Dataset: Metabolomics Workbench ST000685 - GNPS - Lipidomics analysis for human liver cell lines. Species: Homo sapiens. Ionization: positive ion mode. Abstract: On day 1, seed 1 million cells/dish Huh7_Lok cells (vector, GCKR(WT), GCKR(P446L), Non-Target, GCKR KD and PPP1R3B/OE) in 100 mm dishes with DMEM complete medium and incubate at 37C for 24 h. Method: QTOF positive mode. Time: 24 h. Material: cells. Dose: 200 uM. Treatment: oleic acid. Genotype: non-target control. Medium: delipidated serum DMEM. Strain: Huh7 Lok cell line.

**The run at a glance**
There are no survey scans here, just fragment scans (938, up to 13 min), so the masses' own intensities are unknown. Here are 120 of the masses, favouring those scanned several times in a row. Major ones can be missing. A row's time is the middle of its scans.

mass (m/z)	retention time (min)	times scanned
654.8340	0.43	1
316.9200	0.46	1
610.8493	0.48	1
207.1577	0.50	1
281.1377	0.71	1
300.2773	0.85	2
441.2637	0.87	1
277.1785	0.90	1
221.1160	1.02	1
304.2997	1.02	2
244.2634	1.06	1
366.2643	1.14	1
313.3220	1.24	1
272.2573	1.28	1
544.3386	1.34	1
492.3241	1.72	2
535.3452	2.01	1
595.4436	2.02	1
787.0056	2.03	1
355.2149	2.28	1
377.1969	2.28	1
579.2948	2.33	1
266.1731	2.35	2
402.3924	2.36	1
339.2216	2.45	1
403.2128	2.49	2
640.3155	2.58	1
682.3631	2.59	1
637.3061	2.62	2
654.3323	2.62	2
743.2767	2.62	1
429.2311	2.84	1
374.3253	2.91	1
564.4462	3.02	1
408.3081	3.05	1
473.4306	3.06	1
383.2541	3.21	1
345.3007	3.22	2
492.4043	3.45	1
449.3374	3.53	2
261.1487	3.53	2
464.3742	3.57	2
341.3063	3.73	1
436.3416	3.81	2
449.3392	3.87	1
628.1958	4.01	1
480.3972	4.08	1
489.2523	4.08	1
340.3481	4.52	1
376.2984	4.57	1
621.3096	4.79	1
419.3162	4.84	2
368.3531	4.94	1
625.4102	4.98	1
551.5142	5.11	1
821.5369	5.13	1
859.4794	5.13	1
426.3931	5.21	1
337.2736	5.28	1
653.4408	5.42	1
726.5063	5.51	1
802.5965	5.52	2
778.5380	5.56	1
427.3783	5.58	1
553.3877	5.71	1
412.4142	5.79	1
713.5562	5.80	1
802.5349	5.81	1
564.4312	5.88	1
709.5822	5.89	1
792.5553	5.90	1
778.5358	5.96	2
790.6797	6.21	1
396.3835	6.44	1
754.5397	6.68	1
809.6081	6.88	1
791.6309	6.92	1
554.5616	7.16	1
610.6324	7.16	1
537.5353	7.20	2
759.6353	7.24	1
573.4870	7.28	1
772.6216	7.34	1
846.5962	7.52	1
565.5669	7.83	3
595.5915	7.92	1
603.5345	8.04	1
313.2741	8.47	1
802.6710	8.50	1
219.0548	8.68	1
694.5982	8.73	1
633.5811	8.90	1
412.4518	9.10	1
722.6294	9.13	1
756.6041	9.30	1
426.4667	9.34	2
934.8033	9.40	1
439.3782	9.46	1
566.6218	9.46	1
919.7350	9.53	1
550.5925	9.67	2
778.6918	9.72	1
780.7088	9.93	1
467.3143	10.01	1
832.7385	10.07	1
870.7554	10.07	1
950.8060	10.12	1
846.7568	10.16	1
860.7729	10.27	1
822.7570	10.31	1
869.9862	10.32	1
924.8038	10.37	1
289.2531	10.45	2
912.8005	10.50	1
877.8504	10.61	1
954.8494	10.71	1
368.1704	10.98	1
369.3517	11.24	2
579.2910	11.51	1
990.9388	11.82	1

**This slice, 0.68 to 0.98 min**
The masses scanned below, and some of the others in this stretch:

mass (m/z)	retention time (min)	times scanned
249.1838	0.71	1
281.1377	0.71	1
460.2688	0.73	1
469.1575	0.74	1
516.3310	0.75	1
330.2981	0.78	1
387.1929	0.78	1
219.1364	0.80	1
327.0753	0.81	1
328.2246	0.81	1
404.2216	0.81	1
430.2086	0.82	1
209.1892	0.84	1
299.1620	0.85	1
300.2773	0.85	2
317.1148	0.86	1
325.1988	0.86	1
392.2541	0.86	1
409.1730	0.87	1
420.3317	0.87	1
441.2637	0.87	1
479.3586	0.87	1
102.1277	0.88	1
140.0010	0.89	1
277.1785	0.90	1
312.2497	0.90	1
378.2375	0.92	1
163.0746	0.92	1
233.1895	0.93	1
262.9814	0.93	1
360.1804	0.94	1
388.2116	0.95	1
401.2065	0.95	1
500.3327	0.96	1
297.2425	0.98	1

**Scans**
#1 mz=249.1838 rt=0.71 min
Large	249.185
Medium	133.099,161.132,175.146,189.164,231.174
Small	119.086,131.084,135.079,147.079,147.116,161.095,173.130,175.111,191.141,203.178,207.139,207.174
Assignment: Tentative composition C16H25O2+. A better scan would help confirm this. (p = 0.80).
Peak assignments: 119.086: C9H11+; 131.084: C10H11+; 135.079: C9H11O+; 147.079: C10H11O+; 147.116: C11H15+; 161.095: C11H13O+ (C5H12O lost); 161.132: C12H17+ (C4H8O2 lost); 175.111: C12H15O+ (C4H10O lost); 189.164: C14H21+ (C2H4O2 lost); 191.141: C13H19O+ (C3H6O lost); 203.178: C15H23+ (CH2O2 lost); 207.139: C13H19O2+ (C3H6 lost); 207.174: C14H23O+ (C2H2O lost); 231.174: C16H23O+ (H2O lost); 249.185: C16H25O2+ (precursor)

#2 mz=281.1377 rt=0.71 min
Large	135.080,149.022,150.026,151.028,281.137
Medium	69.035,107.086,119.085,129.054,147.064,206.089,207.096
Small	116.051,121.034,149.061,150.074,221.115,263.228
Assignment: Likely formula C15H20O5 ([M+H]+, ion C15H21O5+). (p = 0.72).
Peak assignments: 107.086: C8H11+; 119.085: C9H11+; 129.054: C6H9O3+; 135.080: C9H11O+; 147.064: C6H11O4+; 149.022: C8H5O3+; 221.115: C13H17O3+ (C2H4O2 lost); 281.137: C15H21O5+ (precursor)

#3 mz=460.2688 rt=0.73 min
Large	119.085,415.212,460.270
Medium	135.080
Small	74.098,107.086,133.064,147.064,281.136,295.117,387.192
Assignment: Tentative composition C26H38NO6+. (p = 0.59).
Peak assignments: 119.085: C9H11+; 135.080: C9H11O+; 281.136: C15H21O5+; 415.212: C24H31O6+ (C2H7N lost); 460.270: C26H38NO6+ (precursor)

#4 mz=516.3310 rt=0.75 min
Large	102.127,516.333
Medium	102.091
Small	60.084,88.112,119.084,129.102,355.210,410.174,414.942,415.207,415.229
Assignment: Low-mass fragments fit 102.127 C6H16N+, 88.112 C5H14N+. Formula candidates: C28H47NNaO6+, score 0.11.

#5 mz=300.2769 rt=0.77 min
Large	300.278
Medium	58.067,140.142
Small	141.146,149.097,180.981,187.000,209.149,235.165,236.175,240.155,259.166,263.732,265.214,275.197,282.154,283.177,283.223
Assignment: Unknown.

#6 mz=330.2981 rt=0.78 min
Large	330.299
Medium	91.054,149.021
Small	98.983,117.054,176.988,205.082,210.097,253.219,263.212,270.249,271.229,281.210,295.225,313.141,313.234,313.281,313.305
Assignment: Low-mass fragments fit 117.054 C5H9O3+, 91.054 C7H7+.

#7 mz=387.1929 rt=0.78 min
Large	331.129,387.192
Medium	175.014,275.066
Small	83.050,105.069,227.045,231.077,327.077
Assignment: Tentative composition C21H27N2O5+. A better scan would help confirm this. (p = 0.68).
Peak assignments: 105.069: C8H9+; 231.077: C12H11N2O3+; 275.066: C13H11N2O5+; 331.129: C17H19N2O5+ (C4H8 lost); 387.192: C21H27N2O5+ (precursor)

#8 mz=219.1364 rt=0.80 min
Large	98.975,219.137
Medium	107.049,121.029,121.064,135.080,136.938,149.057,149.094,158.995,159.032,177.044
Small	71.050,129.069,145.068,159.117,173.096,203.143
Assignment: Tentative composition C14H19O2+.

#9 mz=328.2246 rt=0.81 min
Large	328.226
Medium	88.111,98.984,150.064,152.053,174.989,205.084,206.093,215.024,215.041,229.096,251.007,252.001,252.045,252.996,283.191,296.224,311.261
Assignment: Tentative composition C16H30N3O4+. The call may need more than this one scan.

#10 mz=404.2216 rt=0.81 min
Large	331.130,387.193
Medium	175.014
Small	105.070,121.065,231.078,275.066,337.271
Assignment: Reads as metal adduct ion. (p = 0.57)

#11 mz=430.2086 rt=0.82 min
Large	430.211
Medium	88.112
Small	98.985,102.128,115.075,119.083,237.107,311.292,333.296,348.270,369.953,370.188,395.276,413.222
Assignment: Low-mass fragments fit 102.128 C6H16N+, 88.112 C5H14N+.

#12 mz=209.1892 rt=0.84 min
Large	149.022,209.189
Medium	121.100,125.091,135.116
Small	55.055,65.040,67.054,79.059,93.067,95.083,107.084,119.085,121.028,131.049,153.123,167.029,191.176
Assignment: Tentative composition C14H25O+. The call may need more than this one scan.

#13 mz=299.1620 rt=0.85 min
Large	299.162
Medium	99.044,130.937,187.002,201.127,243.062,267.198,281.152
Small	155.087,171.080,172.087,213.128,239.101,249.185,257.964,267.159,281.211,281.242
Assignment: Tentative composition C17H24NaO3+. This ion alone may not settle the call.

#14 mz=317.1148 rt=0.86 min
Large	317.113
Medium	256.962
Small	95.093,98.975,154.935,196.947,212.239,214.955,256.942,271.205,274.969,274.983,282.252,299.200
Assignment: Tentative composition C19H18NaO3+. This ion alone may not settle the call.

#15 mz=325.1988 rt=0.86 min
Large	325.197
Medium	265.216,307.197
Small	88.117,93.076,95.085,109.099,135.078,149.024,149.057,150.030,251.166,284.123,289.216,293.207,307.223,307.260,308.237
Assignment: Tentative composition C18H29O5+. The call may need more than this one scan.

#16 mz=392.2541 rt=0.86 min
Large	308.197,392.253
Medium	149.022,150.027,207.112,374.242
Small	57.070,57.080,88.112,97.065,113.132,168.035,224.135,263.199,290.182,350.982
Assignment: Likely formula C21H33N3O4 ([M+H]+, ion C21H34N3O4+). (p = 0.95). Class: Benzene and substituted derivatives.
Peak assignments: 57.070: C4H9+; 88.112: C5H14N+; 97.065: C6H9O+; 149.022: C8H5O3+; 207.112: C11H15N2O2+; 374.242: C21H32N3O3+ (H2O lost); 392.253: C21H34N3O4+ (precursor)
Possible structures for C21H33N3O4 [M+H]+ (probability): CC(C)(C)C(=O)Nc1cc(NC(=O)C(C)(C)C)c(O)c(NC(=O)C(C)(C)C)c1 (in silico): 0.12; other: 0.88

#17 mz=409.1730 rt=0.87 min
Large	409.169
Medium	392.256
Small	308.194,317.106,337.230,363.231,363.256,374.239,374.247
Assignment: Tentative composition C21H26N2NaO5+. This ion alone may not settle the call.

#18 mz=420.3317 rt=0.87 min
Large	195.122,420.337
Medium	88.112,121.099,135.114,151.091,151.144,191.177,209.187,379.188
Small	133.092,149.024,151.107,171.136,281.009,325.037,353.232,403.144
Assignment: Low-mass fragments fit 151.107 C5H15N2O3+, 88.112 C5H14N+.

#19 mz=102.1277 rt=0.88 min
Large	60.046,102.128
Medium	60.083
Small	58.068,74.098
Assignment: Tentative composition C6H16N+.

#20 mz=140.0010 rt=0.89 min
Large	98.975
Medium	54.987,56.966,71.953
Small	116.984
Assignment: Reads as inorganic or metal-containing ion. (p = 0.80)

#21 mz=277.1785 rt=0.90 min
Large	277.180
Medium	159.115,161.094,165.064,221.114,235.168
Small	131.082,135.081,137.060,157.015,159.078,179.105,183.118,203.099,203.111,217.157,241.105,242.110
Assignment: Tentative composition C17H25O3+. A better scan would help confirm this.

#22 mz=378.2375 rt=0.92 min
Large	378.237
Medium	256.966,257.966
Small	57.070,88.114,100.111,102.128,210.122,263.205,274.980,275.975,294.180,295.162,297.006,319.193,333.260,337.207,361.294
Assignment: Low-mass fragments fit 102.128 C6H16N+, 100.111 C6H14N+, 57.070 C4H9+.

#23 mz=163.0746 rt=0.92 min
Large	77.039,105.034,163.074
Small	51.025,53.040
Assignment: Ion formula C10H11O2+; adduct and structure open. (p = 1.00).
Peak assignments: 77.039: C6H5+ (C4H6O2 lost); 105.034: C7H5O+ (C3H6O lost); 163.074: C10H11O2+ (precursor)
Possible structures (probability): Allyl benzoate, C=CCOC(=O)c1ccccc1 as [M+H]+: 0.32; Benzoylacetone, CC(=O)CC(=O)c1ccccc1 as [M+H]+: 0.07; cyclopropyl benzoate, O=C(OC1CC1)c1ccccc1 as [M+H]+: 0.04; 3-hydroxypropyl benzoate, O=C(OCCCO)c1ccccc1 as [M+H-H2O]+: 0.03; 2-hydroxypropyl benzoate, CC(O)COC(=O)c1ccccc1 as [M+H-H2O]+: 0.03; other: 0.51

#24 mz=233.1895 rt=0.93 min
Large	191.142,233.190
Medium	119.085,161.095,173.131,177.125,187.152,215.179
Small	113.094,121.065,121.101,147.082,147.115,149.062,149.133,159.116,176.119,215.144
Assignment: Ion formula C16H25O+; adduct and structure open. (p = 1.00).
Peak assignments: 119.085: C9H11+; 121.065: C8H9O+; 121.101: C9H13+; 159.116: C12H15+ (C4H10O lost); 161.095: C11H13O+ (C5H12 lost); 173.131: C13H17+ (C3H8O lost); 177.125: C12H17O+ (C4H8 lost); 191.142: C13H19O+ (C3H6 lost); 215.179: C16H23+ (H2O lost); 233.190: C16H25O+ (precursor)

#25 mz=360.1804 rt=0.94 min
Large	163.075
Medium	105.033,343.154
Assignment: [M+NH4]+ of C20H22O5; a weak lead is Di(propylene glycol) dibenzoate, CC(COCC(C)OC(=O)c1ccccc1)OC(=O)c1ccccc1 or something close to it. (p = 0.64).
Peak assignments: 105.033: C7H5O+; 163.075: C10H11O2+; 343.154: C20H23O5+ (NH3 lost)
Possible structures for C20H22O5 [M+NH4]+ (probability): Di(propylene glycol) dibenzoate, CC(COCC(C)OC(=O)c1ccccc1)OC(=O)c1ccccc1: 0.29; 2-(2-benzoyloxypropoxy)propyl benzoate, CC(COC(=O)c1ccccc1)OCC(C)OC(=O)c1ccccc1: 0.10; 2-(1-benzoyloxypropan-2-yloxy)propyl benzoate, CC(COC(=O)c1ccccc1)OC(C)COC(=O)c1ccccc1: 0.08; 3-(3-benzoyloxypropoxy)propyl benzoate, O=C(OCCCOCCCOC(=O)c1ccccc1)c1ccccc1: 0.07; other: 0.46

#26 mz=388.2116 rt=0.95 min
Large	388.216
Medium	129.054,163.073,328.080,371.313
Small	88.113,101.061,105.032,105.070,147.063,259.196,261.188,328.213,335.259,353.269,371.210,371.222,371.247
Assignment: Low-mass fragments fit 105.070 C8H9+.

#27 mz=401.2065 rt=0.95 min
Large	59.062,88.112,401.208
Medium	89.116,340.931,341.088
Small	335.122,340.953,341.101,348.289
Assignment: Ion formula C22H29N2O5+; adduct and structure open. This ion alone may not settle the call.

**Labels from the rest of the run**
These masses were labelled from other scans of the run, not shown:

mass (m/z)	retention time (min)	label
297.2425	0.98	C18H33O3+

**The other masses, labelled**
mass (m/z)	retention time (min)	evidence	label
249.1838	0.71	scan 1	tentatively C16H25O2+
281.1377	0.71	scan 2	probably C15H20O5 [M+H]+
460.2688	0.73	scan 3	tentatively C26H38NO6+
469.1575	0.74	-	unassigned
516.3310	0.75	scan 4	unassigned
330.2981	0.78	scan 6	unassigned
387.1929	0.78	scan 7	tentatively C21H27N2O5+
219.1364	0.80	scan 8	tentatively C14H19O2+
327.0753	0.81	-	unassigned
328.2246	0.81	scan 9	tentatively C16H30N3O4+
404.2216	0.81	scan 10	probably a metal adduct ion
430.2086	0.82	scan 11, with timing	probably [M+K]+ of the molecule that gives 392.2541 (C21H33N3O4)
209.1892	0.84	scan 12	tentatively C14H25O+
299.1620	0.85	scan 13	tentatively C17H24NaO3+
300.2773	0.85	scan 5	unassigned
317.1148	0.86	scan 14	tentatively C19H18NaO3+
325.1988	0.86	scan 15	tentatively C18H29O5+
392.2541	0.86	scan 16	probably C21H33N3O4 [M+H]+
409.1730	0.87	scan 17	tentatively C21H26N2NaO5+
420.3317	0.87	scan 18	unassigned
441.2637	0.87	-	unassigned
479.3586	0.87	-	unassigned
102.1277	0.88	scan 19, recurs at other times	tentatively C6H16N+ (perhaps background, or a peak's tail)
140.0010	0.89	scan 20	probably an inorganic or metal-containing ion
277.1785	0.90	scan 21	tentatively C17H25O3+
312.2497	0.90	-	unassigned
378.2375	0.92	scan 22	unassigned
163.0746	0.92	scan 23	C10H11O2+
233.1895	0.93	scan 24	C16H25O+
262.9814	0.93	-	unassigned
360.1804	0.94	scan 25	tentatively Di(propylene glycol) dibenzoate or an isomer, C20H22O5 [M+NH4]+, usually a lab contaminant
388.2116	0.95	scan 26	unassigned
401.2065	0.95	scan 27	probably C22H29N2O5+
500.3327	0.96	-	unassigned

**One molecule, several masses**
- At 0.86 min, 2 masses probably come from one molecule, C21H33N3O4: 392.2541 [M+H]+ and 430.2086 [M+K]+.